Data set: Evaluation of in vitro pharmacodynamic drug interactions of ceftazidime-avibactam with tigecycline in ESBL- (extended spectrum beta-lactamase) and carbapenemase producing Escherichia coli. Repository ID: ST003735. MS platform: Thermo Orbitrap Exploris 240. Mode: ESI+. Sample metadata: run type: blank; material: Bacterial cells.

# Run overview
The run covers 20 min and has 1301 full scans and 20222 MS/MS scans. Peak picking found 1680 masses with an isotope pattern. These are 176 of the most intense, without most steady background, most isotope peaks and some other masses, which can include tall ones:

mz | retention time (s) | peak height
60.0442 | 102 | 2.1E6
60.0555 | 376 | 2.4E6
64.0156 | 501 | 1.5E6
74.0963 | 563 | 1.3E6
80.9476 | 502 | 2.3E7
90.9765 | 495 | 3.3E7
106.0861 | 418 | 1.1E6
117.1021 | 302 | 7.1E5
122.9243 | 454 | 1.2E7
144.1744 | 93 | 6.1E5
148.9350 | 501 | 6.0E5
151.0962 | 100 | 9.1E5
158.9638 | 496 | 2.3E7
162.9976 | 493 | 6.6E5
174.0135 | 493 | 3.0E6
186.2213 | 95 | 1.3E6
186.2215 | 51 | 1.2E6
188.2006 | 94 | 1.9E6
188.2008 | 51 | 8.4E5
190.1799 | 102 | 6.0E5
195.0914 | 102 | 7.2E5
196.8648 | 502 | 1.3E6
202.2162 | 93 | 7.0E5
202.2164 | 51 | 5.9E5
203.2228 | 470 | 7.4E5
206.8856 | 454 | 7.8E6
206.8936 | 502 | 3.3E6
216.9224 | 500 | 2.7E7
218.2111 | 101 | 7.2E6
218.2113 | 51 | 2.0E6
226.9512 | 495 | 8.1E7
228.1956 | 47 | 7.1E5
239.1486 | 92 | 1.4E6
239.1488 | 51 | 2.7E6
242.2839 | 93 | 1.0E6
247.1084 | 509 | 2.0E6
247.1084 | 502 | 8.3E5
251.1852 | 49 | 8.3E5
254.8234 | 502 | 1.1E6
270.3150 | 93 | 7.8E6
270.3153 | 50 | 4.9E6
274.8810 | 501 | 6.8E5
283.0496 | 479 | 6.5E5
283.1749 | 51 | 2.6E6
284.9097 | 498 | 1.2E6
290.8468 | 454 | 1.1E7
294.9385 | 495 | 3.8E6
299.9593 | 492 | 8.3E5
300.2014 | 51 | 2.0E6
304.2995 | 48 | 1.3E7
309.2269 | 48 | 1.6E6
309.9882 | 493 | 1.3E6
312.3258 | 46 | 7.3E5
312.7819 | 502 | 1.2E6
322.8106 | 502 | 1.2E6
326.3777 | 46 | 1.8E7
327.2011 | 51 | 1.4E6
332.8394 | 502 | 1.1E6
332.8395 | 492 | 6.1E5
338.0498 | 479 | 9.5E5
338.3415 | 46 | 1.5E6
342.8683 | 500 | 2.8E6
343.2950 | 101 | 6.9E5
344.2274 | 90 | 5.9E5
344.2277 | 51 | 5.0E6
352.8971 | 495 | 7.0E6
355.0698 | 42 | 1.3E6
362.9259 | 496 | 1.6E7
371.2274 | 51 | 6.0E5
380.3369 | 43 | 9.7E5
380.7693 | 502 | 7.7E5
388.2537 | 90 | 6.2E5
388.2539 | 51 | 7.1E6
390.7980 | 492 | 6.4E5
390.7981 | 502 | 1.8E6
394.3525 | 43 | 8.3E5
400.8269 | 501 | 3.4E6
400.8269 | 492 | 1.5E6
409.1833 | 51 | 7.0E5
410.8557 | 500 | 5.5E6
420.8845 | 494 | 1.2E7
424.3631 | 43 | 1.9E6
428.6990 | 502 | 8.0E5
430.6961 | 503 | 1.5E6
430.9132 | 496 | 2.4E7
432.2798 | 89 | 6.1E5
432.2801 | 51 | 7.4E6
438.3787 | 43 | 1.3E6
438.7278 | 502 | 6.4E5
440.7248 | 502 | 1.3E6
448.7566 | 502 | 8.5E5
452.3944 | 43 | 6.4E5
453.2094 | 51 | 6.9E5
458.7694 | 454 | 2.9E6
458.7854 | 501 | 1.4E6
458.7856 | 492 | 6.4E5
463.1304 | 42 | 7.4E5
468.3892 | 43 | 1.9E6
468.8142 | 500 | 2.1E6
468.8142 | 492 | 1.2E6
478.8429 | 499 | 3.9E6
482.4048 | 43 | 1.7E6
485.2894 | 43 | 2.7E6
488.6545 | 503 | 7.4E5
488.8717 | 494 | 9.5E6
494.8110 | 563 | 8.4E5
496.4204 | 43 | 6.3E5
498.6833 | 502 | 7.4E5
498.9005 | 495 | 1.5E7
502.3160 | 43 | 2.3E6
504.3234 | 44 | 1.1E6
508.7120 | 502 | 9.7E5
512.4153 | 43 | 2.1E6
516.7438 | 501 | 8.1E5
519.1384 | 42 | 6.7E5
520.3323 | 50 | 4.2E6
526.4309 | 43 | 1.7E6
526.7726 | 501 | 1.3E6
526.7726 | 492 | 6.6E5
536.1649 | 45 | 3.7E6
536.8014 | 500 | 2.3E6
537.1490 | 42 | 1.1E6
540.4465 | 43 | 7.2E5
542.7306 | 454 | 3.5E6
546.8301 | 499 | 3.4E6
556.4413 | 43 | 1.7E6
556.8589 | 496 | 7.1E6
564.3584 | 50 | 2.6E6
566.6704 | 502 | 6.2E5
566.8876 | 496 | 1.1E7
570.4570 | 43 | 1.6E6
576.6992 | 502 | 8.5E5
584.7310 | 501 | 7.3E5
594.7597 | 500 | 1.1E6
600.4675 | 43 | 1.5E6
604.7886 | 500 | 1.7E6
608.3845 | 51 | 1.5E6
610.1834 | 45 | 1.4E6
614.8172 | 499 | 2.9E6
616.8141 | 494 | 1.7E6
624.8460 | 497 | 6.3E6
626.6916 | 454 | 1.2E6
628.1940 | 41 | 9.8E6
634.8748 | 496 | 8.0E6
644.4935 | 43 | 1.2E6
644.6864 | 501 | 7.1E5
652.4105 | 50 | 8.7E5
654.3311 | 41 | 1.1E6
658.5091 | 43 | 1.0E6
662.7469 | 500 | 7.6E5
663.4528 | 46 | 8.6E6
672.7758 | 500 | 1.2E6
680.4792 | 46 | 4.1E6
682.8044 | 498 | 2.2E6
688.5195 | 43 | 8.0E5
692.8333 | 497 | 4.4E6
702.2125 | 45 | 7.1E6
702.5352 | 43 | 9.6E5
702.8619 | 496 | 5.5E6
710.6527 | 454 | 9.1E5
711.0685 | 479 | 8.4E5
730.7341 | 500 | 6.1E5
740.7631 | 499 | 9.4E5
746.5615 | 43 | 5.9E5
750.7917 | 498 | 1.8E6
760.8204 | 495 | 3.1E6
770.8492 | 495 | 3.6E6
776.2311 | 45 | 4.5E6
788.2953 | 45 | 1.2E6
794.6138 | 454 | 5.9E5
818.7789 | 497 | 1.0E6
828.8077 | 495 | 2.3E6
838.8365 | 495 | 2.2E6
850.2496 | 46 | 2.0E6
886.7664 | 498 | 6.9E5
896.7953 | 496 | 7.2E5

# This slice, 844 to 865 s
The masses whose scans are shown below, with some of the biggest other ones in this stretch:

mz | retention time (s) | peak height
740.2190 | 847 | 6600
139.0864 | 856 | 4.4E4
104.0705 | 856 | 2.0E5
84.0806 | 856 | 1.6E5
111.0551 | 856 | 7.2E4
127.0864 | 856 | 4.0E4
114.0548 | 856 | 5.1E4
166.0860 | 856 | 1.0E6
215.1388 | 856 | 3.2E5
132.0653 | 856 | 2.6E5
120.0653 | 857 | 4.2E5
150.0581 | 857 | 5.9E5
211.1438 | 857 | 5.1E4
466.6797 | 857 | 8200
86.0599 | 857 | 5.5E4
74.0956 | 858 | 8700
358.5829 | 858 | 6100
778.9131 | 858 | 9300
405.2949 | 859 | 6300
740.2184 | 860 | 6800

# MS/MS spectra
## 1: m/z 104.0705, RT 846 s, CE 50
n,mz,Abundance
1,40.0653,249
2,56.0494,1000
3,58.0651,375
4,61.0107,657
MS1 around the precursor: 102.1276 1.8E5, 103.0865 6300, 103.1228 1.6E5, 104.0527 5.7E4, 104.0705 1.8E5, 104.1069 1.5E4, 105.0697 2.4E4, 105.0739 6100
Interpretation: C4H10NO2+; most likely C4H9NO2 as [M+H]+. No structure assigned.
Possible structures for C4H9NO2 [M+H]+ (probability): (3-aminooxetan-3-yl)methanol, NC1(CO)COC1 (11%); other (89%)
Peak assignments: m/z 56.0494 C3H6N+ loss of CH4O2; m/z 58.0651 C3H8N+ loss of CH2O2

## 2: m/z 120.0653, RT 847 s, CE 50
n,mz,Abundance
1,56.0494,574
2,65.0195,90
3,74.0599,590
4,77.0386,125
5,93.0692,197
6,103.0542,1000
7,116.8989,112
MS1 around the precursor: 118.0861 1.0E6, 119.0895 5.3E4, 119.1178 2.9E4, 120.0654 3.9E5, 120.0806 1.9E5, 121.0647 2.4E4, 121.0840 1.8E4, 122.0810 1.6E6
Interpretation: The ion is C4H10NO3+.

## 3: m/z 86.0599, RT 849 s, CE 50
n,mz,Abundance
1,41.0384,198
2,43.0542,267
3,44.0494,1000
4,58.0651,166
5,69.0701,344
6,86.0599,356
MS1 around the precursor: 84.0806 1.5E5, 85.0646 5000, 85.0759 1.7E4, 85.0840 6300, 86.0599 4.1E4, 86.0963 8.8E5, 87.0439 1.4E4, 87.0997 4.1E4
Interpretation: C4H8NO+; most likely C4H7NO as [M+H]+. No structure assigned. The spectrum may be mixed.
Possible structures for C4H7NO [M+H]+ (probability): pyrrolidin-3-one, O=C1CCNC1 (10%); 2-methylazetidin-3-one, CC1NCC1=O (3%); other (87%)
Peak assignments: m/z 41.0384 C3H5+ loss of CH3NO; m/z 43.0542 C3H7+ loss of HNCO; m/z 44.0494 C2H6N+ loss of C2H2O; m/z 58.0651 C3H8N+ loss of CO; m/z 86.0599 precursor

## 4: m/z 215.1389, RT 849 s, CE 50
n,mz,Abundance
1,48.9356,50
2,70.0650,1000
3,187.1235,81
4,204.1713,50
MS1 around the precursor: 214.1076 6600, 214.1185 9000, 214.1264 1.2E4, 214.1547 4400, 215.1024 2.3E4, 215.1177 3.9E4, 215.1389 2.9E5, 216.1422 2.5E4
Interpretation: Tentative composition C10H19N2O3+. Class: Carboxylic acids and derivatives.
Peak assignments: m/z 70.0650 C4H8N+ loss of C6H11NO3

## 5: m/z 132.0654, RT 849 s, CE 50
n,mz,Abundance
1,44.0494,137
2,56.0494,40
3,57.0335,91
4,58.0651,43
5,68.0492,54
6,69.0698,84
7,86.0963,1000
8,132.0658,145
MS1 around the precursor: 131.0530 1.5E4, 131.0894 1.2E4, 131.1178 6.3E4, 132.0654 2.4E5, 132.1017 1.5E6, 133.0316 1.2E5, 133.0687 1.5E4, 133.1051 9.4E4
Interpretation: The ion is C5H10NO3+. Much of the strong signal is not assigned to this ion. The spectrum may be mixed.

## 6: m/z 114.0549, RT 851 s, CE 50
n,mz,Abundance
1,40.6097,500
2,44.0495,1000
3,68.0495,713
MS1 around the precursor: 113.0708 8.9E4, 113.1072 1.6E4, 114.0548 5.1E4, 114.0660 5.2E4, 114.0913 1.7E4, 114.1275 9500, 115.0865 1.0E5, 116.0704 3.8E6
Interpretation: C5H8NO2+; most likely C5H7NO2 as [M+H]+. No structure assigned. Class: Carboxylic acids and derivatives. The spectrum may be mixed.
Possible structures for C5H7NO2 [M+H]+ (probability): 1-Pyrroline-5-carboxylic acid, O=C(O)C1CCC=N1 (11%); Propargylglycine, C#CCC(N)C(=O)O (5%); Acetic acid, 2-(prop-2-ynylamino)-, C#CCNCC(=O)O (5%); other (79%)
Peak assignments: m/z 44.0495 C2H6N+ loss of C3H2O2; m/z 68.0495 C4H6N+ loss of CH2O2

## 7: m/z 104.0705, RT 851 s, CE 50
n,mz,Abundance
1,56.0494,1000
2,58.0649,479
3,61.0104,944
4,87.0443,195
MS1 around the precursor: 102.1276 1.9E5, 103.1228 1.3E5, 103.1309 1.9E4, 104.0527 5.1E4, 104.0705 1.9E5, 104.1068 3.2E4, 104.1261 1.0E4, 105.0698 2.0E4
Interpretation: C4H10NO2+; most likely C4H9NO2 as [M+H]+. No structure assigned.
Possible structures for C4H9NO2 [M+H]+ (probability): (3-aminooxetan-3-yl)methanol, NC1(CO)COC1 (11%); other (89%)
Peak assignments: m/z 56.0494 C3H6N+ loss of CH4O2; m/z 58.0649 C3H8N+ loss of CH2O2; m/z 87.0443 C4H7O2+ loss of NH3

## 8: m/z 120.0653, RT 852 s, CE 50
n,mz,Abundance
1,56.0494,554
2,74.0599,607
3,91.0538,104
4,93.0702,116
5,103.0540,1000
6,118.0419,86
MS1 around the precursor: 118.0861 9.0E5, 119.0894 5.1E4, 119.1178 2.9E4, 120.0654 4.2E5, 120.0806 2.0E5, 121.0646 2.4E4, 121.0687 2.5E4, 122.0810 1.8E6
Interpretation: The ion is C4H10NO3+.

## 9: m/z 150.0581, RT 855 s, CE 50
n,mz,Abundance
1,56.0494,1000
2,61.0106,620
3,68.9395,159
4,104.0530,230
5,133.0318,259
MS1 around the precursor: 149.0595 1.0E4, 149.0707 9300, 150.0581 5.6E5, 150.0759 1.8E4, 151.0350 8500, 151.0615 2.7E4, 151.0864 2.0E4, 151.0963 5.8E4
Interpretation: C5H12NO2S+; most likely C5H11NO2S as [M+H]+. No structure assigned.
Possible structures for C5H11NO2S [M+H]+ (probability): Methionine, CSCCC(N)C(=O)O (32%); other (68%)
Peak assignments: m/z 56.0494 C3H6N+ loss of C2H6O2S; m/z 61.0106 C2H5S+ loss of C3H7NO2; m/z 104.0530 C4H10NS+ loss of CH2O2; m/z 133.0318 C5H9O2S+ loss of NH3

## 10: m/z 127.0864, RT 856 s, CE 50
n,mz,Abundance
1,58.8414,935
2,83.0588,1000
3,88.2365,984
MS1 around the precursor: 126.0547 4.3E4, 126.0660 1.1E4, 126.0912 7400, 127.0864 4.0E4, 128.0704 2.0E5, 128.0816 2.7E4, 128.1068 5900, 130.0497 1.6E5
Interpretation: Tentative composition C6H11N2O+. Another ion of the same compound would help confirm this. Much of the strong signal is not assigned to this ion.

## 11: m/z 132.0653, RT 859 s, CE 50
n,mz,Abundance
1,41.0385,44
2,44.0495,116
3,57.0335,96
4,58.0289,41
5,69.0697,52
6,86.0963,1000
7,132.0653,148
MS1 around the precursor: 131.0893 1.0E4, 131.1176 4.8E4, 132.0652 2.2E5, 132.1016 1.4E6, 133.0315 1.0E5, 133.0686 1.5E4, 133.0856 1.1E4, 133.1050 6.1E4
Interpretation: The ion is C5H10NO3+. Much of the strong signal is not assigned to this ion. The spectrum may be mixed.

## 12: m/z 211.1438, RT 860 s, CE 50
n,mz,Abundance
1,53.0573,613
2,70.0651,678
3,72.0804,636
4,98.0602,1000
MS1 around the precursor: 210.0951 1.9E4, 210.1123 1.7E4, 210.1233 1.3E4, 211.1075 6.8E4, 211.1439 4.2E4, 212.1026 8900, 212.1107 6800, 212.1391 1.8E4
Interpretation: C11H19N2O2+; most likely C11H18N2O2 as [M+H]+. No structure assigned. The spectrum may be mixed.
Possible structures for C11H18N2O2 [M+H]+ (probability): Cyclo(proline-leucine), CC(C)CC1NC(=O)C2CCCN2C1=O (26%); other (74%)
Peak assignments: m/z 70.0651 C4H8N+ loss of C7H11NO2; m/z 72.0804 C4H10N+ loss of C7H9NO2; m/z 98.0602 C5H8NO+ loss of C6H11NO

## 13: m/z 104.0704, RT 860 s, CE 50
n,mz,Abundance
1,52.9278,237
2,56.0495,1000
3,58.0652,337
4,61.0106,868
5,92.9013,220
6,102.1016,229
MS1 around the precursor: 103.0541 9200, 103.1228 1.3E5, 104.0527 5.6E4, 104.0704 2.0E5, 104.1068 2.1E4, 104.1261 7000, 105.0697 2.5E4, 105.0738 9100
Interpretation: The ion is C4H10NO2+. A better scan would help confirm this.

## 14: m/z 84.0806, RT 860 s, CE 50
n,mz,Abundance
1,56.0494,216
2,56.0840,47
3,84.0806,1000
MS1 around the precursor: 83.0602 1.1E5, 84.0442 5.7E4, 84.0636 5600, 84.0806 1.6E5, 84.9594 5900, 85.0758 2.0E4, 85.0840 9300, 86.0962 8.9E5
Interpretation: The ion is C5H10N+. A better scan would help confirm this.
Possible structures for C5H9N [M+H]+ (probability): Pentanenitrile, CCCCC#N (21%); 1,2,3,6-Tetrahydropyridine, C1=CCNCC1 (3%); other (76%)
Peak assignments: m/z 56.0494 C3H6N+ loss of C2H4; m/z 84.0806 precursor

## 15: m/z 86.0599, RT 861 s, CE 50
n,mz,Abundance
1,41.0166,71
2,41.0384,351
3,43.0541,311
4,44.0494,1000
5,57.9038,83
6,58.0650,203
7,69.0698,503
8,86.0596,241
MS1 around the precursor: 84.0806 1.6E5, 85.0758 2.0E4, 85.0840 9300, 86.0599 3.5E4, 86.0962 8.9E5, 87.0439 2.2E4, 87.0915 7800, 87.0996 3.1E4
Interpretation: C4H8NO+; most likely C4H7NO as [M+H]+. No structure assigned. The spectrum may be mixed.
Possible structures for C4H7NO [M+H]+ (probability): pyrrolidin-3-one, O=C1CCNC1 (10%); 2-methylazetidin-3-one, CC1NCC1=O (3%); other (87%)
Peak assignments: m/z 41.0384 C3H5+ loss of CH3NO; m/z 43.0541 C3H7+ loss of HNCO; m/z 44.0494 C2H6N+ loss of C2H2O; m/z 58.0650 C3H8N+ loss of CO; m/z 86.0596 precursor

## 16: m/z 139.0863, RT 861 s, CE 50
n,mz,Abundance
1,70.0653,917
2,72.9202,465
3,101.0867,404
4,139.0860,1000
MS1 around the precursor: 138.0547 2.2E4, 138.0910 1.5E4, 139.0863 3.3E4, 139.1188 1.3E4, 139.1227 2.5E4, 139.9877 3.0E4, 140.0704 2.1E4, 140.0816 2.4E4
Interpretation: C7H11N2O+; most likely C7H10N2O as [M+H]+. No structure assigned. The spectrum may be mixed.
Peak assignments: m/z 70.0653 C4H8N+ loss of C3H3NO; m/z 139.0860 precursor

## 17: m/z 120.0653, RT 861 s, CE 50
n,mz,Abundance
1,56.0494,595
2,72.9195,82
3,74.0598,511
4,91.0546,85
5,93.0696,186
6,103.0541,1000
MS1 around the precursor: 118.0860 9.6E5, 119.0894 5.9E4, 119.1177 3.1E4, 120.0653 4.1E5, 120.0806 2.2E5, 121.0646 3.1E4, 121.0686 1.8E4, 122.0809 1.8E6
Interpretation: The ion is C4H10NO3+.

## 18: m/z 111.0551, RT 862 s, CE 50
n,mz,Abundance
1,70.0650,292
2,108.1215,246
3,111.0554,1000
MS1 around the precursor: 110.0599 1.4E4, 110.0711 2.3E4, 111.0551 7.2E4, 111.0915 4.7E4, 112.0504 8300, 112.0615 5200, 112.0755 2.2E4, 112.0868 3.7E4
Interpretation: Tentative composition C5H7N2O+. A better scan would help confirm this.

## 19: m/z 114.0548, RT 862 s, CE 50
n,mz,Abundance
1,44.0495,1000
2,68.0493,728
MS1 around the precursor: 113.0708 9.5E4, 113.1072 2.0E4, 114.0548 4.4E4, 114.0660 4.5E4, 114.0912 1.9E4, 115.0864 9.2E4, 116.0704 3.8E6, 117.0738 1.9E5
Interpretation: C5H8NO2+; most likely C5H7NO2 as [M+H]+. No structure assigned. Class: Carboxylic acids and derivatives. The spectrum may be mixed.
Possible structures for C5H7NO2 [M+H]+ (probability): 1-Pyrroline-5-carboxylic acid, O=C(O)C1CCC=N1 (11%); Propargylglycine, C#CCC(N)C(=O)O (5%); Acetic acid, 2-(prop-2-ynylamino)-, C#CCNCC(=O)O (5%); other (79%)
Peak assignments: m/z 44.0495 C2H6N+ loss of C3H2O2; m/z 68.0493 C4H6N+ loss of CH2O2

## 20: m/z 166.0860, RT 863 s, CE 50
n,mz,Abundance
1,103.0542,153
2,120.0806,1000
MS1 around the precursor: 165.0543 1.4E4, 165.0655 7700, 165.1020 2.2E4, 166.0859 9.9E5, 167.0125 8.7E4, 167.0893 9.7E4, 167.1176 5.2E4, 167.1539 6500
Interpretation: Likely Phenylalanine, NC(Cc1ccccc1)C(=O)O (C9H11NO2, [M+H]+). Class: Carboxylic acids and derivatives. A better scan would help confirm this.
Possible structures for C9H11NO2 [M+H]+ (probability): Phenylalanine, NC(Cc1ccccc1)C(=O)O (89%); other (11%)
Peak assignments: m/z 103.0542 C8H7+ loss of CH5NO2; m/z 120.0806 C8H10N+ phenylalanine immonium

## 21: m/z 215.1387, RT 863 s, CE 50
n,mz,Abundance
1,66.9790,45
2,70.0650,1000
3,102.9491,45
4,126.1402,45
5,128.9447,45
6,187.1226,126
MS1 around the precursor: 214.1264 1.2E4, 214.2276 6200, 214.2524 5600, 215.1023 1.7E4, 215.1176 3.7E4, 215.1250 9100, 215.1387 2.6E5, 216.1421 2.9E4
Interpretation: Tentative composition C10H19N2O3+.
Peak assignments: m/z 70.0650 C4H8N+ loss of C6H11NO3

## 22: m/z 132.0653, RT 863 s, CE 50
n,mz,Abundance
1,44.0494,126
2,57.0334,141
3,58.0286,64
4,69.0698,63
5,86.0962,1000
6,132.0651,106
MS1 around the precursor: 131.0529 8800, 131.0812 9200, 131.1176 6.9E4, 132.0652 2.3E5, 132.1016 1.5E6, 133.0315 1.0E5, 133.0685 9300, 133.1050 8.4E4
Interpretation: The ion is C5H10NO3+. Much of the strong signal is not assigned to this ion. The spectrum may be mixed.

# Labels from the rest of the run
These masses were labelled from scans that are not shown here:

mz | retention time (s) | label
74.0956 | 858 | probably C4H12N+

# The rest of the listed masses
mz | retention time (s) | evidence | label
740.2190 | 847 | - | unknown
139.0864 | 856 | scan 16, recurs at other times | probably C7H10N2O [M+H]+ (the spectrum may be mixed) (perhaps background, or a peak's tail)
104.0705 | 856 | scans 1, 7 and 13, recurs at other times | probably C4H9NO2 [M+H]+ (perhaps background, or a peak's tail)
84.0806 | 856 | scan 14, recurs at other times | probably C5H10N+ (perhaps background, or a peak's tail)
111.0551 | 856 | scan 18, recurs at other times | tentatively C5H7N2O+ (perhaps background, or a peak's tail)
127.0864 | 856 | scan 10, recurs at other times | tentatively C6H11N2O+ (the spectrum may be mixed) (perhaps background, or a peak's tail)
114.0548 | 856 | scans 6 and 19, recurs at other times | probably C5H7NO2 [M+H]+ (the spectrum may be mixed) (perhaps background, or a peak's tail)
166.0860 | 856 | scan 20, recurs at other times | likely Phenylalanine, C9H11NO2 [M+H]+ (perhaps background, or a peak's tail)
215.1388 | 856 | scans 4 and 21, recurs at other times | tentatively C10H19N2O3+ (perhaps background, or a peak's tail)
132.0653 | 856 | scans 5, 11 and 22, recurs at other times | probably C5H10NO3+ (the spectrum may be mixed) (perhaps background, or a peak's tail)
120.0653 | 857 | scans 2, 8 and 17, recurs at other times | probably C4H10NO3+ (perhaps background, or a peak's tail)
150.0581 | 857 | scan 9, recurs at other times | probably C5H11NO2S [M+H]+ (perhaps background, or a peak's tail)
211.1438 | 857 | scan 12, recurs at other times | probably C11H18N2O2 [M+H]+ (the spectrum may be mixed) (perhaps background, or a peak's tail)
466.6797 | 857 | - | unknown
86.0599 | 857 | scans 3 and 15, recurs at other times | probably C4H7NO [M+H]+ (the spectrum may be mixed) (perhaps background, or a peak's tail)
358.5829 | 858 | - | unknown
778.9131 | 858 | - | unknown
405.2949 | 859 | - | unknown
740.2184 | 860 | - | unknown